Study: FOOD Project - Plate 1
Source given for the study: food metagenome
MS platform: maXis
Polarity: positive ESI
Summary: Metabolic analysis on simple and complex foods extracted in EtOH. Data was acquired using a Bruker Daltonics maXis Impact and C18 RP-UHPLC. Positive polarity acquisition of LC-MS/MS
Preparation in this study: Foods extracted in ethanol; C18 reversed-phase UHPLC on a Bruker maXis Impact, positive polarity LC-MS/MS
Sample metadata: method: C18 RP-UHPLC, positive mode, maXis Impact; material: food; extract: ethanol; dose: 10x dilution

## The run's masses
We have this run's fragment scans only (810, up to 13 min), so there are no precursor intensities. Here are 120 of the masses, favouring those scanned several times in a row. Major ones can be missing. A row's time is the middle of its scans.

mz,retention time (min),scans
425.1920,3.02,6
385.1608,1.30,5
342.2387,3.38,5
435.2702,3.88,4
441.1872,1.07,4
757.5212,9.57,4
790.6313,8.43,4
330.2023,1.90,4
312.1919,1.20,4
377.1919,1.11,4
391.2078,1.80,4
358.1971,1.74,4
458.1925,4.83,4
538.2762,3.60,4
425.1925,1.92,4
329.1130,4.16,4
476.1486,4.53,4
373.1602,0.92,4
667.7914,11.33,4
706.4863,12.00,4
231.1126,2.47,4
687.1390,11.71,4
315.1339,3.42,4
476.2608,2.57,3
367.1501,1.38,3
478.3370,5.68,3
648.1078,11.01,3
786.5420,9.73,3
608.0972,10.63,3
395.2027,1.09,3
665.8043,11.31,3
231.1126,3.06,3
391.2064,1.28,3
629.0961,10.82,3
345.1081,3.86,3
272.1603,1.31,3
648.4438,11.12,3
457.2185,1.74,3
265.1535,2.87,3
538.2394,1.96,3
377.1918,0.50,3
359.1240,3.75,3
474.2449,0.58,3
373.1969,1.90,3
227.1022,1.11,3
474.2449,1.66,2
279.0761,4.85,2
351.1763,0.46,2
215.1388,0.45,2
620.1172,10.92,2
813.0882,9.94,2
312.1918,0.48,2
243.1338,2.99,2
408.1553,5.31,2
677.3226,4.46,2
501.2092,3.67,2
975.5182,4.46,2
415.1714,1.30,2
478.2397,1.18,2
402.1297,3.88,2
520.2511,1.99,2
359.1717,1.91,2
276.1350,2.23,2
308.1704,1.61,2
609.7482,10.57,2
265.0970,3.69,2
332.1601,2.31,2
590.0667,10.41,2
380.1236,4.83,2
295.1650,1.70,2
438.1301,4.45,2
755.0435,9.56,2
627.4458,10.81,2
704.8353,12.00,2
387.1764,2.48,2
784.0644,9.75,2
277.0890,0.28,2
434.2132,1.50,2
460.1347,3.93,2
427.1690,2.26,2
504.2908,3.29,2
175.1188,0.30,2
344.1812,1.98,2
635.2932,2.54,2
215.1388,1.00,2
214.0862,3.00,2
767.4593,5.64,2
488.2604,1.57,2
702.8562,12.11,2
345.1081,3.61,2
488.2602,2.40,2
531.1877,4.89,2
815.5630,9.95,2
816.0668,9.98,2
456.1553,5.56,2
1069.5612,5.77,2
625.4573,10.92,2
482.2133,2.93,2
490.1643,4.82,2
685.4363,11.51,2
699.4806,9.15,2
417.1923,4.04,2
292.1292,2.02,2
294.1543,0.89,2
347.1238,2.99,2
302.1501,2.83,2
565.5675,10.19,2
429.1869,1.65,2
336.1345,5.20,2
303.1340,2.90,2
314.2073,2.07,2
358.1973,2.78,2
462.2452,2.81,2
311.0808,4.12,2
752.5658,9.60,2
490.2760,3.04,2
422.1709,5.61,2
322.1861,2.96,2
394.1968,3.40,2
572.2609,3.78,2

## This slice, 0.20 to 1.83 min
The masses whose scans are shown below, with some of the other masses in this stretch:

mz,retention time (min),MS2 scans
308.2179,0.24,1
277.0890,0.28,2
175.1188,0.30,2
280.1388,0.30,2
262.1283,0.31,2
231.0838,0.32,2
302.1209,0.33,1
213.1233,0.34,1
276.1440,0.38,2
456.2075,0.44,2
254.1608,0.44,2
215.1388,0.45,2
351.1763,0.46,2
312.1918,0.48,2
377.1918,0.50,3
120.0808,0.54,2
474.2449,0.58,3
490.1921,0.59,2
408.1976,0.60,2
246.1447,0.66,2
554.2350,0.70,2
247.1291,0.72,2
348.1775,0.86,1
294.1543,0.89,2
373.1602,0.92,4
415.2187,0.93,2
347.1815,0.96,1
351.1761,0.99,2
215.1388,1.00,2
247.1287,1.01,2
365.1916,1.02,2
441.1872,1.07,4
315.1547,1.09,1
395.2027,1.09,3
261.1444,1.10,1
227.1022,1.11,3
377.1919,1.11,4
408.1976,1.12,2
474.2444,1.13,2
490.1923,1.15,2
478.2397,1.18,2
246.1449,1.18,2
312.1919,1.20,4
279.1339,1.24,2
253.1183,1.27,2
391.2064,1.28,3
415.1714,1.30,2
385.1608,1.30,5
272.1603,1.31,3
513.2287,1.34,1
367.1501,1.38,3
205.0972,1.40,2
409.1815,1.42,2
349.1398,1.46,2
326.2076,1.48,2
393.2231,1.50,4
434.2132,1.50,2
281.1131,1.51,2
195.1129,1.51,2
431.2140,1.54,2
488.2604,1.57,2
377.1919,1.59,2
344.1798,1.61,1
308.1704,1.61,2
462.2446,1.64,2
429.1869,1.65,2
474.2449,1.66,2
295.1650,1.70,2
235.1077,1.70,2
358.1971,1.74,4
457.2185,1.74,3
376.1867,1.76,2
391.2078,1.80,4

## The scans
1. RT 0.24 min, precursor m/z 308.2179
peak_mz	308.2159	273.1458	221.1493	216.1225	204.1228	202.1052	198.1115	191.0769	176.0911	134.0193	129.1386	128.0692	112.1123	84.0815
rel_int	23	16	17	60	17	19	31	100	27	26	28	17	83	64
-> Tentative composition C13H30N3O5+. The call may need more than this one scan.
Peaks: m/z 84.0815 C5H10N+; m/z 112.1123 C7H14N+ loss of C6H16N2O5; m/z 129.1386 C7H17N2+ loss of C6H13NO5; m/z 176.0911 C7H14NO4+ loss of C6H16N2O; m/z 204.1228 C9H18NO4+ loss of C4H12N2O; m/z 216.1225 C10H18NO4+; m/z 221.1493 C9H21N2O4+ loss of C4H9NO; m/z 308.2159 C13H30N3O5+ precursor

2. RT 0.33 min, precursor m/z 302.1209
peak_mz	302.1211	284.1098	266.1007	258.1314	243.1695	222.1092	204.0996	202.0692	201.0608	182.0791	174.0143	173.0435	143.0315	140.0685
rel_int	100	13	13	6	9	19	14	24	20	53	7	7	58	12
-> Tentatively CC(C)C(NC(C=O)C(O)C(O)C(O)CO)C(=O)O or a related isomer (C11H21NO7, [M+Na]+).
Peaks: m/z 140.0685 C5H11NNaO2+ loss of C6H10O5; m/z 143.0315 C4H8NaO4+ loss of C7H13NO3; m/z 182.0791 C7H13NNaO3+ loss of C4H8O4; m/z 202.0692 C6H13NNaO5+ loss of C5H8O2; m/z 222.1092 C10H17NNaO3+ loss of CH4O4; m/z 258.1314 C10H21NNaO5+ loss of CO2; m/z 284.1098 C11H19NNaO6+ loss of H2O; m/z 302.1211 C11H21NNaO7+ precursor
Candidates for C11H21NO7 [M+Na]+, with the chance of each: CC(C)C(NC(C=O)C(O)C(O)C(O)CO)C(=O)O, p=0.18; other, p=0.82

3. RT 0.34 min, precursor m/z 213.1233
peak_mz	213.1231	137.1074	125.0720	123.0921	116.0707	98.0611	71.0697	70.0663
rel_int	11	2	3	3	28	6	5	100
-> The ion is C10H17N2O3+. Another ion of the same compound would help confirm this.

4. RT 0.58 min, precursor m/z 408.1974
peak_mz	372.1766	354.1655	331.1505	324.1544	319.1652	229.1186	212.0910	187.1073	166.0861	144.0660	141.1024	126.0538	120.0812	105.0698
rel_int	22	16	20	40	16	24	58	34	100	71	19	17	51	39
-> Likely formula C16H29N3O9 ([M+H]+, ion C16H30N3O9+).
Peaks: m/z 105.0698 C8H9+; m/z 120.0812 C8H10N+; m/z 141.1024 C7H13N2O+; m/z 144.0660 C6H10NO3+; m/z 166.0861 C9H12NO2+; m/z 187.1073 C8H15N2O3+; m/z 212.0910 C10H14NO4+ loss of C6H16N2O5; m/z 229.1186 C10H17N2O4+ loss of C6H13NO5; m/z 324.1544 C15H22N3O5+; m/z 331.1505 C14H23N2O7+ loss of C2H7NO2; m/z 354.1655 C16H24N3O6+ loss of 3 H2O; m/z 372.1766 C16H26N3O7+ loss of 2 H2O

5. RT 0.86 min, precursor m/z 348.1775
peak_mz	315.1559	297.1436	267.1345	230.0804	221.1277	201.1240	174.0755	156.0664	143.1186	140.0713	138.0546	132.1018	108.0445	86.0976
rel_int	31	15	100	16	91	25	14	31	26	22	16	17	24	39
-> By mass alone: 138.0546 C7H8NO2+, 132.1018 C6H14NO2+, 108.0445 C6H6NO+.

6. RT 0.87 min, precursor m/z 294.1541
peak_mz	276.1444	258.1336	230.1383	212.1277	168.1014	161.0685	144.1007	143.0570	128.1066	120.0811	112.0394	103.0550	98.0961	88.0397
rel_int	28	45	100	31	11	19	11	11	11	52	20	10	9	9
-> Tentatively CC(C)CC(NC(C=O)C(O)C(O)C(O)CO)C(=O)O or a related isomer (C12H23NO7, [M+H]+). Class: Carboxylic acids and derivatives.
Peaks: m/z 88.0397 C3H6NO2+; m/z 98.0961 C6H12N+ loss of C6H12O7; m/z 103.0550 C8H7+; m/z 112.0394 C5H6NO2+; m/z 120.0811 C8H10N+; m/z 128.1066 C7H14NO+ loss of C5H10O6; m/z 168.1014 C9H14NO2+; m/z 212.1277 C11H18NO3+; m/z 230.1383 C11H20NO4+ loss of CH2O2 + H2O; m/z 258.1336 C12H20NO5+ loss of 2 H2O; m/z 276.1444 C12H22NO6+ loss of H2O
Candidates for C12H23NO7 [M+H]+, with the chance of each: CC(C)CC(NC(C=O)C(O)C(O)C(O)CO)C(=O)O, p=0.43; CC(C)CC(NCC(=O)C(O)C(O)C(O)CO)C(=O)O, p=0.04; CC(C)(C)C(N)C(=O)OCC(=O)C(O)C(O)C(O)CO, p=0.03; other, p=0.50

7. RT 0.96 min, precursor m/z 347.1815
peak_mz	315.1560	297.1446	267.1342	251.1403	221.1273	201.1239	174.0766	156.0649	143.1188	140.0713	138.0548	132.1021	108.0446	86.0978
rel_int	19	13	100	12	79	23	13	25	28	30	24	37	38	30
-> Tentative composition C15H27N2O7+. Another ion of the same compound would help confirm this.
Peaks: m/z 108.0446 C6H6NO+; m/z 132.1021 C6H14NO2+; m/z 138.0548 C7H8NO2+; m/z 140.0713 C7H10NO2+; m/z 143.1188 C7H15N2O+; m/z 156.0649 C7H10NO3+ loss of C8H17NO4; m/z 174.0766 C7H12NO4+ loss of C8H15NO3; m/z 201.1239 C9H17N2O3+ loss of C6H10O4; m/z 267.1342 C13H19N2O4+; m/z 297.1446 C14H21N2O5+; m/z 315.1560 C14H23N2O6+ loss of CH4O

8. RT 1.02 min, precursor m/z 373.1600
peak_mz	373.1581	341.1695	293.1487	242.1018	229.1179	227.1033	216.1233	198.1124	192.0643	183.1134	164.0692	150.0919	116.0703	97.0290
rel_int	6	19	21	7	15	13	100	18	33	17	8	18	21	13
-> Losses from the precursor: C6H10O4 to 227.1033. By mass alone: 150.0919 C9H12NO+, 116.0703 C5H10NO2+, 97.0290 C5H5O2+.

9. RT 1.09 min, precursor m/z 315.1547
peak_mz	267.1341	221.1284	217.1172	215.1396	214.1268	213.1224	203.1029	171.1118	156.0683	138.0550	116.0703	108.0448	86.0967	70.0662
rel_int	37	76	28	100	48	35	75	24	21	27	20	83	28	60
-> Tentative composition C14H23N2O6+.
Peaks: m/z 86.0967 C5H12N+; m/z 108.0448 C6H6NO+; m/z 116.0703 C5H10NO2+ loss of C9H13NO4; m/z 138.0550 C7H8NO2+ loss of C7H15NO4; m/z 156.0683 C10H8N2+•; m/z 203.1029 C8H15N2O4+ loss of C6H8O2; m/z 215.1396 C10H19N2O3+ loss of C4H4O3; m/z 221.1284 C12H17N2O2+ loss of C2H6O4; m/z 267.1341 C13H19N2O4+ loss of CH4O2

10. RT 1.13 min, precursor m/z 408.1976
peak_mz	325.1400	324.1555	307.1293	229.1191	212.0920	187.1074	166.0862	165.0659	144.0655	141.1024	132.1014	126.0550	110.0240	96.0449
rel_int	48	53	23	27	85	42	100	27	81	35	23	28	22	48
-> Likely formula C16H29N3O9 ([M+H]+, ion C16H30N3O9+).
Peaks: m/z 96.0449 C5H6NO+; m/z 110.0240 C5H4NO2+; m/z 126.0550 C6H8NO2+; m/z 132.1014 C6H14NO2+; m/z 141.1024 C7H13N2O+; m/z 144.0655 C6H10NO3+; m/z 165.0659 C8H9N2O2+; m/z 166.0862 C9H12NO2+; m/z 187.1074 C8H15N2O3+; m/z 212.0920 C10H14NO4+ loss of C6H16N2O5; m/z 229.1191 C10H17N2O4+ loss of C6H13NO5; m/z 307.1293 C15H19N2O5+; m/z 324.1555 C15H22N3O5+; m/z 325.1400 C15H21N2O6+

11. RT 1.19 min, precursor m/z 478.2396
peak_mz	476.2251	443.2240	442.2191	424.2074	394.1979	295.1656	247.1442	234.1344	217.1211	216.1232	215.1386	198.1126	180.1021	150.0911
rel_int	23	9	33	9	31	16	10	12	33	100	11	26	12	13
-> Likely formula C20H35N3O10 ([M+H]+, ion C20H36N3O10+).
Peaks: m/z 150.0911 C9H12NO+; m/z 180.1021 C10H14NO2+; m/z 198.1126 C10H16NO3+; m/z 215.1386 C10H19N2O3+; m/z 216.1232 C10H18NO4+; m/z 217.1211 C12H15N3O+•; m/z 234.1344 C10H20NO5+; m/z 247.1442 C14H19N2O2+; m/z 295.1656 C15H23N2O4+ loss of C5H13NO6; m/z 394.1979 C19H28N3O6+; m/z 424.2074 C20H30N3O7+ loss of 3 H2O; m/z 442.2191 C20H32N3O8+ loss of 2 H2O

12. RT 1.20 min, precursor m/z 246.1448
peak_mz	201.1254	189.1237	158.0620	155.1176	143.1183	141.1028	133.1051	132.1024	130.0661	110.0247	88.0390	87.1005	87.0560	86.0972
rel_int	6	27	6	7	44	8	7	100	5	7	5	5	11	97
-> Tentatively Gly-Gly-Leu, CC(C)CC(NC(=O)CNC(=O)CN)C(=O)O or a related isomer (C10H19N3O4, [M+H]+). Class: Carboxylic acids and derivatives.
Peaks: m/z 86.0972 C5H12N+ loss of C5H8N2O4; m/z 87.0560 C3H7N2O+ loss of C7H13NO3; m/z 88.0390 C3H6NO2+ loss of C7H14N2O2; m/z 110.0247 C5H4NO2+; m/z 130.0661 C9H8N+; m/z 132.1024 C6H14NO2+ loss of C4H6N2O2; m/z 141.1028 C7H13N2O+ loss of C3H7NO3; m/z 143.1183 C7H15N2O+ loss of C3H5NO3; m/z 155.1176 C8H15N2O+ loss of C2H5NO3; m/z 189.1237 C8H17N2O3+ loss of C2H3NO

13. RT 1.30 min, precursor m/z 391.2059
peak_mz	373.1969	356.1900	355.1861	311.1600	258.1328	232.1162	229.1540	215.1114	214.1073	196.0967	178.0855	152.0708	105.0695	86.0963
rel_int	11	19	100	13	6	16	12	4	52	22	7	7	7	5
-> Likely formula C17H30N2O8 ([M+H]+, ion C17H31N2O8+). Class: Carboxylic acids and derivatives. This scan alone may not settle the call.
Peaks: m/z 86.0963 C5H12N+; m/z 105.0695 C8H9+; m/z 152.0708 C8H10NO2+; m/z 178.0855 C10H12NO2+; m/z 196.0967 C10H14NO3+ loss of C7H17NO5; m/z 214.1073 C10H16NO4+ loss of C7H15NO4; m/z 229.1540 C11H21N2O3+ loss of C6H10O5; m/z 258.1328 C12H20NO5+ loss of C5H11NO3; m/z 311.1600 C15H23N2O5+; m/z 355.1861 C17H27N2O6+ loss of 2 H2O; m/z 373.1969 C17H29N2O7+ loss of H2O
Candidates for C17H30N2O8 [M+H]+, with the chance of each: CC(C)CC(NCC(=O)C(O)C(O)C(O)CO)C(=O)N1CCCC1C(=O)O (in silico), p=0.14; other, p=0.86

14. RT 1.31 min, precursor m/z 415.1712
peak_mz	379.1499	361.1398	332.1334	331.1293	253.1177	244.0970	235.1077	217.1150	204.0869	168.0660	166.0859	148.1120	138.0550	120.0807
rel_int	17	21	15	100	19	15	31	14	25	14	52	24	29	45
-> Candidate ion formulas, none certain: C18H27N2O9+, score 0.61. Under C18H27N2O9+: fragment formulas: 379.1499 C18H23N2O7+, 361.1398 C18H21N2O6+, 331.1293 C17H19N2O5+, 253.1177 C12H17N2O4+, 235.1077 C12H15N2O3+, 204.0869 C8H14NO5+, 168.0660 C8H10NO3+, 166.0859 C9H12NO2+, 148.1120 C10H14N+, 138.0550 C7H8NO2+, 120.0807 C8H10N+. Losses from the precursor: 2 H2O to 379.1499, 3 H2O to 361.1398, C6H10O5 to 253.1177, C6H12O6 to 235.1077.

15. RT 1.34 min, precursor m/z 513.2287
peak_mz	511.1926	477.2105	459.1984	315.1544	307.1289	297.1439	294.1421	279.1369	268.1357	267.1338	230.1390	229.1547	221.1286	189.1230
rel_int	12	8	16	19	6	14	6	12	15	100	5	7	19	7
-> Likely formula C20H36N2O13 ([M+H]+, ion C20H37N2O13+).
Peaks: m/z 189.1230 C8H17N2O3+; m/z 221.1286 C12H17N2O2+; m/z 229.1547 C11H21N2O3+; m/z 230.1390 C11H20NO4+; m/z 267.1338 C13H19N2O4+; m/z 315.1544 C14H23N2O6+ loss of C6H14O7; m/z 459.1984 C20H31N2O10+ loss of 3 H2O

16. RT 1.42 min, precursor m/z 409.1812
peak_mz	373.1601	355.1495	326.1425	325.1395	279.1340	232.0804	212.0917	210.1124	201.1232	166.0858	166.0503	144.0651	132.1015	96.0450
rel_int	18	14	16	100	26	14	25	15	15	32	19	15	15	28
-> Tentative composition C16H29N2O10+.
Peaks: m/z 96.0450 C5H6NO+; m/z 132.1015 C6H14NO2+; m/z 144.0651 C6H10NO3+; m/z 166.0503 C8H8NO3+; m/z 166.0858 C9H12NO2+; m/z 201.1232 C9H17N2O3+; m/z 210.1124 C11H16NO3+ loss of C5H13NO7; m/z 212.0917 C10H14NO4+ loss of C6H15NO6; m/z 279.1340 C14H19N2O4+; m/z 325.1395 C15H21N2O6+; m/z 355.1495 C16H23N2O7+ loss of 3 H2O; m/z 373.1601 C16H25N2O8+ loss of 2 H2O
Candidates for C16H28N2O10 [M+H]+, with the chance of each: CC(C)CC(NC(=O)C(CC(=O)O)NCC(=O)C(O)C(O)C(O)CO)C(=O)O (in silico), p=0.06; N-(1-deoxyfructos-1-yl)-isoleucyl-aspartate, CCC(C)C(NCC1(O)OCC(O)C(O)C1O)C(=O)NC(CC(=O)O)C(=O)O, p=0.04; other, p=0.90

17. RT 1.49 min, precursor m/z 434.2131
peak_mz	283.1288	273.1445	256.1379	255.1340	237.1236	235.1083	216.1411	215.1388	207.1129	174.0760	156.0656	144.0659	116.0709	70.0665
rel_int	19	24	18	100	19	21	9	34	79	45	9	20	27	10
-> Likely formula C18H31N3O9 ([M+H]+, ion C18H32N3O9+).
Peaks: m/z 116.0709 C5H10NO2+; m/z 144.0659 C6H10NO3+; m/z 156.0656 C7H10NO3+; m/z 174.0760 C7H12NO4+; m/z 207.1129 C11H15N2O2+; m/z 215.1388 C10H19N2O3+; m/z 235.1083 C12H15N2O3+; m/z 237.1236 C12H17N2O3+ loss of C6H15NO6; m/z 255.1340 C12H19N2O4+ loss of C6H13NO5; m/z 273.1445 C12H21N2O5+ loss of C6H11NO4; m/z 283.1288 C13H19N2O5+ loss of C5H13NO4

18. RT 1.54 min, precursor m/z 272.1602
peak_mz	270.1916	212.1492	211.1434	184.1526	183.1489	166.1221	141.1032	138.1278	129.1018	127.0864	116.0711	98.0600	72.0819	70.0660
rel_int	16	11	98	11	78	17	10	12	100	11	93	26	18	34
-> Likely formula C12H21N3O4 ([M+H]+, ion C12H22N3O4+). Class: Carboxylic acids and derivatives.
Peaks: m/z 70.0660 C4H8N+; m/z 98.0600 C5H8NO+ loss of C7H14N2O3; m/z 116.0711 C5H10NO2+ loss of C7H12N2O2; m/z 127.0864 C6H11N2O+ loss of C6H11NO3; m/z 129.1018 C6H13N2O+ loss of C6H9NO3; m/z 138.1278 C9H16N+ loss of C3H6N2O4; m/z 141.1032 C7H13N2O+ loss of C5H9NO3; m/z 166.1221 C10H16NO+ loss of C2H6N2O3; m/z 183.1489 C10H19N2O+ loss of C2H3NO3; m/z 211.1434 C11H19N2O2+ loss of CH3NO2
Candidates for C12H21N3O4 [M+H]+, with the chance of each: Gly-Val-Pro, CC(C)C(NC(=O)CN)C(=O)N1CCCC1C(=O)O, p=0.15; Val-Gly-Pro, CC(C)C(N)C(=O)NCC(=O)N1CCCC1C(=O)O, p=0.12; other, p=0.73

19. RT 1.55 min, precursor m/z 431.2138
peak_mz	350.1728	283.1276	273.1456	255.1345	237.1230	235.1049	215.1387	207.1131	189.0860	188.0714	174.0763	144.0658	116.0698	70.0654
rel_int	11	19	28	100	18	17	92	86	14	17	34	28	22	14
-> Tentative composition C18H31N4O8+. The call may need more than this one scan.
Peaks: m/z 70.0654 C4H8N+; m/z 116.0698 C5H10NO2+; m/z 144.0658 C6H10NO3+; m/z 174.0763 C7H12NO4+; m/z 188.0714 C11H10NO2+; m/z 207.1131 C11H15N2O2+; m/z 215.1387 C10H19N2O3+; m/z 237.1230 C12H17N2O3+ loss of C6H14N2O5; m/z 255.1345 C12H19N2O4+ loss of C6H12N2O4; m/z 273.1456 C12H21N2O5+ loss of C6H10N2O3

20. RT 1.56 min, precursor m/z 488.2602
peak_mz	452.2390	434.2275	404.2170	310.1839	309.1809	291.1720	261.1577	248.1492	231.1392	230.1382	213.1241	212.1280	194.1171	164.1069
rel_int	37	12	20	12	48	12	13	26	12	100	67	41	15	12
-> Likely formula C22H37N3O9 ([M+H]+, ion C22H38N3O9+).
Peaks: m/z 164.1069 C10H14NO+; m/z 194.1171 C11H16NO2+; m/z 212.1280 C11H18NO3+; m/z 213.1241 C10H17N2O3+; m/z 230.1382 C11H20NO4+; m/z 248.1492 C11H22NO5+; m/z 309.1809 C16H25N2O4+ loss of C6H13NO5; m/z 404.2170 C21H30N3O5+; m/z 434.2275 C22H32N3O6+ loss of 3 H2O; m/z 452.2390 C22H34N3O7+ loss of 2 H2O
Candidates for C22H37N3O9 [M+H]+, with the chance of each: CC(C)CC(NCC(=O)C(O)C(O)C(O)CO)C(=O)N1CCCC1C(=O)N1CCCC1C(=O)O (in silico), p=0.09; CCC(C)C(NCC(=O)C(O)C(O)C(O)CO)C(=O)N1CCCC1C(=O)N1CCCC1C(=O)O (in silico), p=0.05; other, p=0.86

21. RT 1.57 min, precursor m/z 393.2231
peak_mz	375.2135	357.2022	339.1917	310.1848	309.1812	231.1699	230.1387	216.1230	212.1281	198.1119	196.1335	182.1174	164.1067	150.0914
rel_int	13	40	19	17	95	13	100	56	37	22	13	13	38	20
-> Likely formula C17H32N2O8 ([M+H]+, ion C17H33N2O8+). Class: Carboxylic acids and derivatives.
Peaks: m/z 150.0914 C9H12NO+; m/z 164.1067 C10H14NO+; m/z 182.1174 C10H16NO2+; m/z 196.1335 C11H18NO2+ loss of C6H15NO6; m/z 198.1119 C10H16NO3+ loss of C7H17NO5; m/z 212.1281 C11H18NO3+ loss of C6H15NO5; m/z 216.1230 C10H18NO4+ loss of C7H15NO4; m/z 230.1387 C11H20NO4+ loss of C6H13NO4; m/z 231.1699 C11H23N2O3+ loss of C6H10O5; m/z 309.1812 C16H25N2O4+; m/z 339.1917 C17H27N2O5+ loss of 3 H2O; m/z 357.2022 C17H29N2O6+ loss of 2 H2O; m/z 375.2135 C17H31N2O7+ loss of H2O

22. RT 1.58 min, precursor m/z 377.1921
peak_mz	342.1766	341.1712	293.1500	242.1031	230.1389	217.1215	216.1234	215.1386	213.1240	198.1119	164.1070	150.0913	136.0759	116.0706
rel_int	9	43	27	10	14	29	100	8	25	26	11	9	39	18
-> Likely formula C16H28N2O8 ([M+H]+, ion C16H29N2O8+). Class: Carboxylic acids and derivatives.
Peaks: m/z 116.0706 C5H10NO2+; m/z 136.0759 C8H10NO+; m/z 150.0913 C9H12NO+; m/z 164.1070 C10H14NO+; m/z 198.1119 C10H16NO3+ loss of C6H13NO5; m/z 213.1240 C10H17N2O3+ loss of C6H12O5; m/z 215.1386 C10H19N2O3+ loss of C6H10O5; m/z 216.1234 C10H18NO4+ loss of C6H11NO4; m/z 217.1215 C14H17O2+; m/z 230.1389 C11H20NO4+ loss of C5H9NO4; m/z 242.1031 C11H16NO5+ loss of C5H13NO3; m/z 293.1500 C15H21N2O4+; m/z 341.1712 C16H25N2O6+ loss of 2 H2O
Candidates for C16H28N2O8 [M+H]+, with the chance of each: CC(C)C(NCC(=O)C(O)C(O)C(O)CO)C(=O)N1CCCC1C(=O)O (in silico), p=0.14; other, p=0.86

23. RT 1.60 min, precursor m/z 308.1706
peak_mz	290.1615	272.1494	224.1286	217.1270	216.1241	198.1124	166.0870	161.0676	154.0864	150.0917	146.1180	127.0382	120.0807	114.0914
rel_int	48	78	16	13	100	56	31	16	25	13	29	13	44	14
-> Likely formula C13H25NO7 ([M+H]+, ion C13H26NO7+). Class: Carboxylic acids and derivatives.
Peaks: m/z 114.0914 C6H12NO+ loss of C7H14O6; m/z 120.0807 C8H10N+; m/z 127.0382 C6H7O3+; m/z 146.1180 C7H16NO2+ loss of C6H10O5; m/z 150.0917 C9H12NO+; m/z 154.0864 C8H12NO2+; m/z 166.0870 C9H12NO2+; m/z 198.1124 C10H16NO3+; m/z 216.1241 C10H18NO4+ loss of C3H8O3; m/z 224.1286 C12H18NO3+; m/z 272.1494 C13H22NO5+ loss of 2 H2O

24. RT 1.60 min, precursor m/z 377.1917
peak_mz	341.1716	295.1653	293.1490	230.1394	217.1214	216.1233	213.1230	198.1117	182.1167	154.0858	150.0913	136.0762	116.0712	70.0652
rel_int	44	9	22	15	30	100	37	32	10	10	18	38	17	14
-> Likely formula C16H28N2O8 ([M+H]+, ion C16H29N2O8+). Class: Carboxylic acids and derivatives.
Peaks: m/z 70.0652 C4H8N+; m/z 116.0712 C5H10NO2+; m/z 136.0762 C8H10NO+; m/z 150.0913 C9H12NO+; m/z 154.0858 C8H12NO2+; m/z 182.1167 C10H16NO2+ loss of C6H13NO6; m/z 198.1117 C10H16NO3+ loss of C6H13NO5; m/z 213.1230 C10H17N2O3+ loss of C6H12O5; m/z 216.1233 C10H18NO4+ loss of C6H11NO4; m/z 230.1394 C11H20NO4+ loss of C5H9NO4; m/z 293.1490 C15H21N2O4+; m/z 295.1653 C15H23N2O4+; m/z 341.1716 C16H25N2O6+ loss of 2 H2O
Candidates for C16H28N2O8 [M+H]+, with the chance of each: CC(C)C(NCC(=O)C(O)C(O)C(O)CO)C(=O)N1CCCC1C(=O)O (in silico), p=0.14; other, p=0.86

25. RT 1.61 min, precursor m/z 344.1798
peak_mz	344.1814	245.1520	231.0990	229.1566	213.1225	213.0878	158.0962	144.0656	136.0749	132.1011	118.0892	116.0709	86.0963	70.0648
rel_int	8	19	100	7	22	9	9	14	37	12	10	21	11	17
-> By mass alone: 158.0962 C11H12N+, 144.0656 C6H10NO3+, 116.0709 C5H10NO2+, 86.0963 C5H12N+, 70.0648 C4H8N+.

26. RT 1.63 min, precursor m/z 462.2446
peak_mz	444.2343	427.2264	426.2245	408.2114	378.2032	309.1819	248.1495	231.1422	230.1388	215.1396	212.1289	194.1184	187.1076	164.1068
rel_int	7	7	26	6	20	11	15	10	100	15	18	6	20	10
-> Likely formula C20H35N3O9 ([M+H]+, ion C20H36N3O9+). Class: Carboxylic acids and derivatives.
Peaks: m/z 164.1068 C10H14NO+; m/z 187.1076 C8H15N2O3+; m/z 194.1184 C11H16NO2+; m/z 212.1289 C11H18NO3+; m/z 215.1396 C10H19N2O3+; m/z 230.1388 C11H20NO4+; m/z 248.1495 C11H22NO5+; m/z 309.1819 C16H25N2O4+ loss of C4H11NO5; m/z 378.2032 C19H28N3O5+; m/z 426.2245 C20H32N3O7+ loss of 2 H2O; m/z 444.2343 C20H34N3O8+ loss of H2O
Candidates for C20H35N3O9 [M+H]+, with the chance of each: CCC(C)C(NCC(=O)C(O)C(O)C(O)CO)C(=O)N1CCCC1C(=O)NC(C)C(=O)O (in silico), p=0.09; CC(C)CC(NCC(=O)C(O)C(O)C(O)CO)C(=O)N1CCCC1C(=O)NC(C)C(=O)O (in silico), p=0.09; other, p=0.82

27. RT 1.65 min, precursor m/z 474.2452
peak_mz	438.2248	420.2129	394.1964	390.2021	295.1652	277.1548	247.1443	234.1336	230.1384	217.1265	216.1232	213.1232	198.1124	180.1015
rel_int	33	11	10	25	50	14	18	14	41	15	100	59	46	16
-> Likely formula C21H35N3O9 ([M+H]+, ion C21H36N3O9+).
Peaks: m/z 180.1015 C10H14NO2+; m/z 198.1124 C10H16NO3+; m/z 213.1232 C10H17N2O3+; m/z 216.1232 C10H18NO4+; m/z 230.1384 C11H20NO4+; m/z 234.1336 C10H20NO5+; m/z 247.1443 C14H19N2O2+; m/z 277.1548 C15H21N2O3+ loss of C6H15NO6; m/z 295.1652 C15H23N2O4+ loss of C6H13NO5; m/z 390.2021 C20H28N3O5+; m/z 394.1964 C19H28N3O6+; m/z 420.2129 C21H30N3O6+ loss of 3 H2O; m/z 438.2248 C21H32N3O7+ loss of 2 H2O
Candidates for C21H35N3O9 [M+H]+, with the chance of each: CC(C)C(NCC(=O)C(O)C(O)C(O)CO)C(=O)N1CCCC1C(=O)N1CCCC1C(=O)O (in silico), p=0.21; other, p=0.79

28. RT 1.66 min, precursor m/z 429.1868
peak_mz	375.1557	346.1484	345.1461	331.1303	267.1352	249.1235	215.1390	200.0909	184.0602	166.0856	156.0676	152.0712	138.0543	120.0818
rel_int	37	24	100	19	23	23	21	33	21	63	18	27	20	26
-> Losses from the precursor: 3 H2O to 375.1557, C6H10O5 to 267.1352, C6H12O6 to 249.1235. By mass alone: 152.0712 C8H10NO2+.

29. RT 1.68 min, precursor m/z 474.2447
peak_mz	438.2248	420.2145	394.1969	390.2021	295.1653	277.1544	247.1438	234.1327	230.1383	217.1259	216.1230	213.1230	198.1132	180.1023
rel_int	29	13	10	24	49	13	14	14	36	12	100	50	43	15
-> Likely formula C21H35N3O9 ([M+H]+, ion C21H36N3O9+).
Peaks: m/z 180.1023 C10H14NO2+; m/z 198.1132 C10H16NO3+; m/z 213.1230 C10H17N2O3+; m/z 216.1230 C10H18NO4+; m/z 230.1383 C11H20NO4+; m/z 234.1327 C10H20NO5+; m/z 247.1438 C14H19N2O2+; m/z 277.1544 C15H21N2O3+ loss of C6H15NO6; m/z 295.1653 C15H23N2O4+ loss of C6H13NO5; m/z 390.2021 C20H28N3O5+; m/z 394.1969 C19H28N3O6+; m/z 420.2145 C21H30N3O6+ loss of 3 H2O; m/z 438.2248 C21H32N3O7+ loss of 2 H2O
Candidates for C21H35N3O9 [M+H]+, with the chance of each: CC(C)C(NCC(=O)C(O)C(O)C(O)CO)C(=O)N1CCCC1C(=O)N1CCCC1C(=O)O (in silico), p=0.21; other, p=0.79

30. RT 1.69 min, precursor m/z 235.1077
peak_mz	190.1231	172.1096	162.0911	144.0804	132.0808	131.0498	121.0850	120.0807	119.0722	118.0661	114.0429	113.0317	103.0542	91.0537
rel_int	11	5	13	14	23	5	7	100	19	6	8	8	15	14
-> Likely formula C12H14N2O3 ([M+H]+, ion C12H15N2O3+). Class: Carboxylic acids and derivatives.
Peaks: m/z 91.0537 C7H7+ loss of C5H8N2O3; m/z 103.0542 C8H7+ loss of C4H8N2O3; m/z 118.0661 C8H8N+ loss of C4H7NO3; m/z 119.0722 C8H9N+•; m/z 120.0807 C8H10N+ loss of C4H5NO3; m/z 131.0498 C9H7O+ loss of C3H8N2O2; m/z 132.0808 C9H10N+ loss of C3H5NO3; m/z 144.0804 C10H10N+ loss of C2H5NO3; m/z 162.0911 C10H12NO+ loss of C2H3NO2
Candidates for C12H14N2O3 [M+H]+, with the chance of each: CYCLO(-PHE-SER), O=C1NC(Cc2ccccc2)C(=O)NC1CO, p=0.43; 6-benzyl-3-hydroxy-3-methylpiperazine-2,5-dione, CC1(O)NC(=O)C(Cc2ccccc2)NC1=O, p=0.06; NC(CO)C1=NC(Cc2ccccc2)C(=O)O1 (in silico), p=0.03; other, p=0.48

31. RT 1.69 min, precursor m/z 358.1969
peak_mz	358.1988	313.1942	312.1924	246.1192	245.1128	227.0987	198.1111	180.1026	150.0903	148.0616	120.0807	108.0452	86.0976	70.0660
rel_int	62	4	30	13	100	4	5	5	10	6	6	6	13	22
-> Likely formula C16H27N3O6 ([M+H]+, ion C16H28N3O6+).
Peaks: m/z 70.0660 C4H8N+; m/z 108.0452 C6H6NO+; m/z 120.0807 C8H10N+; m/z 180.1026 C10H14NO2+ loss of C6H14N2O4; m/z 245.1128 C10H17N2O5+ loss of C6H11NO; m/z 312.1924 C15H26N3O4+ loss of CH2O2; m/z 358.1988 C16H28N3O6+ precursor
Candidates for C16H27N3O6 [M+H]+, with the chance of each: Ile-Pro-Glu, CCC(C)C(N)C(=O)N1CCCC1C(=O)NC(CCC(=O)O)C(=O)O, p=0.13; Leu-Pro-Glu, CC(C)CC(N)C(=O)N1CCCC1C(=O)NC(CCC(=O)O)C(=O)O, p=0.04; other, p=0.83

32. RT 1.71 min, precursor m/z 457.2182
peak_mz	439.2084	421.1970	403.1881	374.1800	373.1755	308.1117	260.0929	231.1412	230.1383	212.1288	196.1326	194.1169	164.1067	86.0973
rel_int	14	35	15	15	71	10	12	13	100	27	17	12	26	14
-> Likely formula C21H32N2O9 ([M+H]+, ion C21H33N2O9+). Class: Carboxylic acids and derivatives.
Peaks: m/z 86.0973 C5H12N+; m/z 164.1067 C10H14NO+; m/z 194.1169 C11H16NO2+; m/z 196.1326 C11H18NO2+; m/z 212.1288 C11H18NO3+; m/z 230.1383 C11H20NO4+; m/z 373.1755 C20H25N2O5+; m/z 421.1970 C21H29N2O7+ loss of 2 H2O; m/z 439.2084 C21H31N2O8+ loss of H2O

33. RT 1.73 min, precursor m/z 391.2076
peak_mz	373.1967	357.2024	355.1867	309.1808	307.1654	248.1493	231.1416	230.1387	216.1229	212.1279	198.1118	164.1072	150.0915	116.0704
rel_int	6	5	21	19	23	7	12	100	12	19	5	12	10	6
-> Likely formula C17H30N2O8 ([M+H]+, ion C17H31N2O8+). Class: Carboxylic acids and derivatives.
Peaks: m/z 116.0704 C5H10NO2+; m/z 150.0915 C9H12NO+; m/z 164.1072 C10H14NO+; m/z 198.1118 C10H16NO3+ loss of C7H15NO5; m/z 212.1279 C11H18NO3+ loss of C6H13NO5; m/z 216.1229 C10H18NO4+ loss of C7H13NO4; m/z 230.1387 C11H20NO4+ loss of C6H11NO4; m/z 248.1493 C11H22NO5+ loss of C6H9NO3; m/z 307.1654 C16H23N2O4+; m/z 309.1808 C16H25N2O4+; m/z 355.1867 C17H27N2O6+ loss of 2 H2O; m/z 373.1967 C17H29N2O7+ loss of H2O
Candidates for C17H30N2O8 [M+H]+, with the chance of each: CC(C)CC(NCC(=O)C(O)C(O)C(O)CO)C(=O)N1CCCC1C(=O)O (in silico), p=0.17; CCC(C)C(NCC(=O)C(O)C(O)C(O)CO)C(=O)N1CCCC1C(=O)O (in silico), p=0.03; other, p=0.80

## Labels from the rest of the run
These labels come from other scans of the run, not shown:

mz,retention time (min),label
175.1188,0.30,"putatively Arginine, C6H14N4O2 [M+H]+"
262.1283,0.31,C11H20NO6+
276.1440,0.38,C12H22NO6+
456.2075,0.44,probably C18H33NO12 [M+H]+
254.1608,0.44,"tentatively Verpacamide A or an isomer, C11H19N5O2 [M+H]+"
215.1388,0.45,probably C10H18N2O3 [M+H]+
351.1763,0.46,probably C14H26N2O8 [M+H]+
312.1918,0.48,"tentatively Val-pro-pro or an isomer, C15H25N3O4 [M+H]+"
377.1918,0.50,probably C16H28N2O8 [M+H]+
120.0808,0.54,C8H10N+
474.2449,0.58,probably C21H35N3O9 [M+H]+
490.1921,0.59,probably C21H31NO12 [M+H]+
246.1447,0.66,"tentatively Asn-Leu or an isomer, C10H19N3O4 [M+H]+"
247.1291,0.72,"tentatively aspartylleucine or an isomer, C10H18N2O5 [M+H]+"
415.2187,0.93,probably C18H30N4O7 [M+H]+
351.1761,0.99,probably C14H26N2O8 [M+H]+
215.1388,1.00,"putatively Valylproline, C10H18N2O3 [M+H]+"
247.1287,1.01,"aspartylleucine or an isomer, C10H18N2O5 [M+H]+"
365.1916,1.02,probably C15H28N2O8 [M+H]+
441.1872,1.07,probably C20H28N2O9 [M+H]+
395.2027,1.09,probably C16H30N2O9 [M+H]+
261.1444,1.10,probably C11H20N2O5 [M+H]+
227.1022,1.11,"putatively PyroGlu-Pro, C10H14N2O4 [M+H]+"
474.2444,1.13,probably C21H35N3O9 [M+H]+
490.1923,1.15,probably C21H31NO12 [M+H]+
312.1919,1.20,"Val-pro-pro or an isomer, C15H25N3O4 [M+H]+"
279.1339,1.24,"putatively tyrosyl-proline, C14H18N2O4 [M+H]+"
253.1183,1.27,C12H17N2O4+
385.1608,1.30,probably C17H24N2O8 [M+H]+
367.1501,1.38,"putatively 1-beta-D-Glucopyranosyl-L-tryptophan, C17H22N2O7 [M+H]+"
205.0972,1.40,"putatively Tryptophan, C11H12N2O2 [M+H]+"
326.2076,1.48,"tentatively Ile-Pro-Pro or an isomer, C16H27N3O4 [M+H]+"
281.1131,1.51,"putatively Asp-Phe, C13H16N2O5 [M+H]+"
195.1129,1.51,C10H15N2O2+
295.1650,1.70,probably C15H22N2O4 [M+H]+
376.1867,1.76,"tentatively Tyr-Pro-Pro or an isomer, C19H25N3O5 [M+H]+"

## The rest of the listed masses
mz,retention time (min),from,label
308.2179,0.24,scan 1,tentatively C13H30N3O5+
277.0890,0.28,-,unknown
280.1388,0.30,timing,probably [M+H]+ of the molecule that gives 302.1209 (tentatively CC(C)C(NC(C=O)C(O)C(O)C(O)CO)C(=O)O or an isomer)
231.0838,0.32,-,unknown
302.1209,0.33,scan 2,"tentatively CC(C)C(NC(C=O)C(O)C(O)C(O)CO)C(=O)O or an isomer, C11H21NO7 [M+Na]+"
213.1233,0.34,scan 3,probably C10H17N2O3+
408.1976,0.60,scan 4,probably C16H29N3O9 [M+H]+
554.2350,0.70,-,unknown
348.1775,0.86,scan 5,unknown
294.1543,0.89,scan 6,"tentatively CC(C)CC(NC(C=O)C(O)C(O)C(O)CO)C(=O)O or an isomer, C12H23NO7 [M+H]+"
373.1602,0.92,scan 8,unknown
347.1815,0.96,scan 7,tentatively C15H27N2O7+
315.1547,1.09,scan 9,tentatively C14H23N2O6+
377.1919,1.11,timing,probably [M+H-H2O]+ of the molecule that gives 395.2027 (C16H30N2O9)
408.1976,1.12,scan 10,probably C16H29N3O9 [M+H]+
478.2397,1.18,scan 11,probably C20H35N3O10 [M+H]+
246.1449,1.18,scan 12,"tentatively Gly-Gly-Leu or an isomer, C10H19N3O4 [M+H]+"
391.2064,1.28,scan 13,probably C17H30N2O8 [M+H]+
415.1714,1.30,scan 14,unknown
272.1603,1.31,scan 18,probably C12H21N3O4 [M+H]+
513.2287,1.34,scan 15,probably C20H36N2O13 [M+H]+
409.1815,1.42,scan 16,tentatively C16H29N2O10+
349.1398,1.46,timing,probably [M+H-H2O]+ of the molecule that gives 367.1501 (putatively 1-beta-D-Glucopyranosyl-L-tryptophan)
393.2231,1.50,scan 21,probably C17H32N2O8 [M+H]+
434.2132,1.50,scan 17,probably C18H31N3O9 [M+H]+
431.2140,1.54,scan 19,tentatively C18H31N4O8+
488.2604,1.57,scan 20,probably C22H37N3O9 [M+H]+
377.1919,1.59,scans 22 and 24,probably C16H28N2O8 [M+H]+
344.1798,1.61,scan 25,unknown
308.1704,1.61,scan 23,probably C13H25NO7 [M+H]+
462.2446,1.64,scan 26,probably C20H35N3O9 [M+H]+
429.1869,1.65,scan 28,unknown
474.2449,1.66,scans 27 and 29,probably C21H35N3O9 [M+H]+
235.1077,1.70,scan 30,probably C12H14N2O3 [M+H]+
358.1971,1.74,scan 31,probably C16H27N3O6 [M+H]+
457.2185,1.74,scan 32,probably C21H32N2O9 [M+H]+
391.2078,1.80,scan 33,probably C17H30N2O8 [M+H]+

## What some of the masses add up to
- At 0.33 min, 2 masses probably come from one molecule, tentatively CC(C)C(NC(C=O)C(O)C(O)C(O)CO)C(=O)O or an isomer (C11H21NO7): 302.1209 [M+Na]+ and 280.1388 [M+H]+.
- At 1.09 min, 2 masses probably come from one molecule, C16H30N2O9: 395.2027 [M+H]+ and 377.1919 [M+H-H2O]+.
- At 1.38 min, 2 masses probably come from one molecule, putatively 1-beta-D-Glucopyranosyl-L-tryptophan (C17H22N2O7): 367.1501 [M+H]+ and 349.1398 [M+H-H2O]+.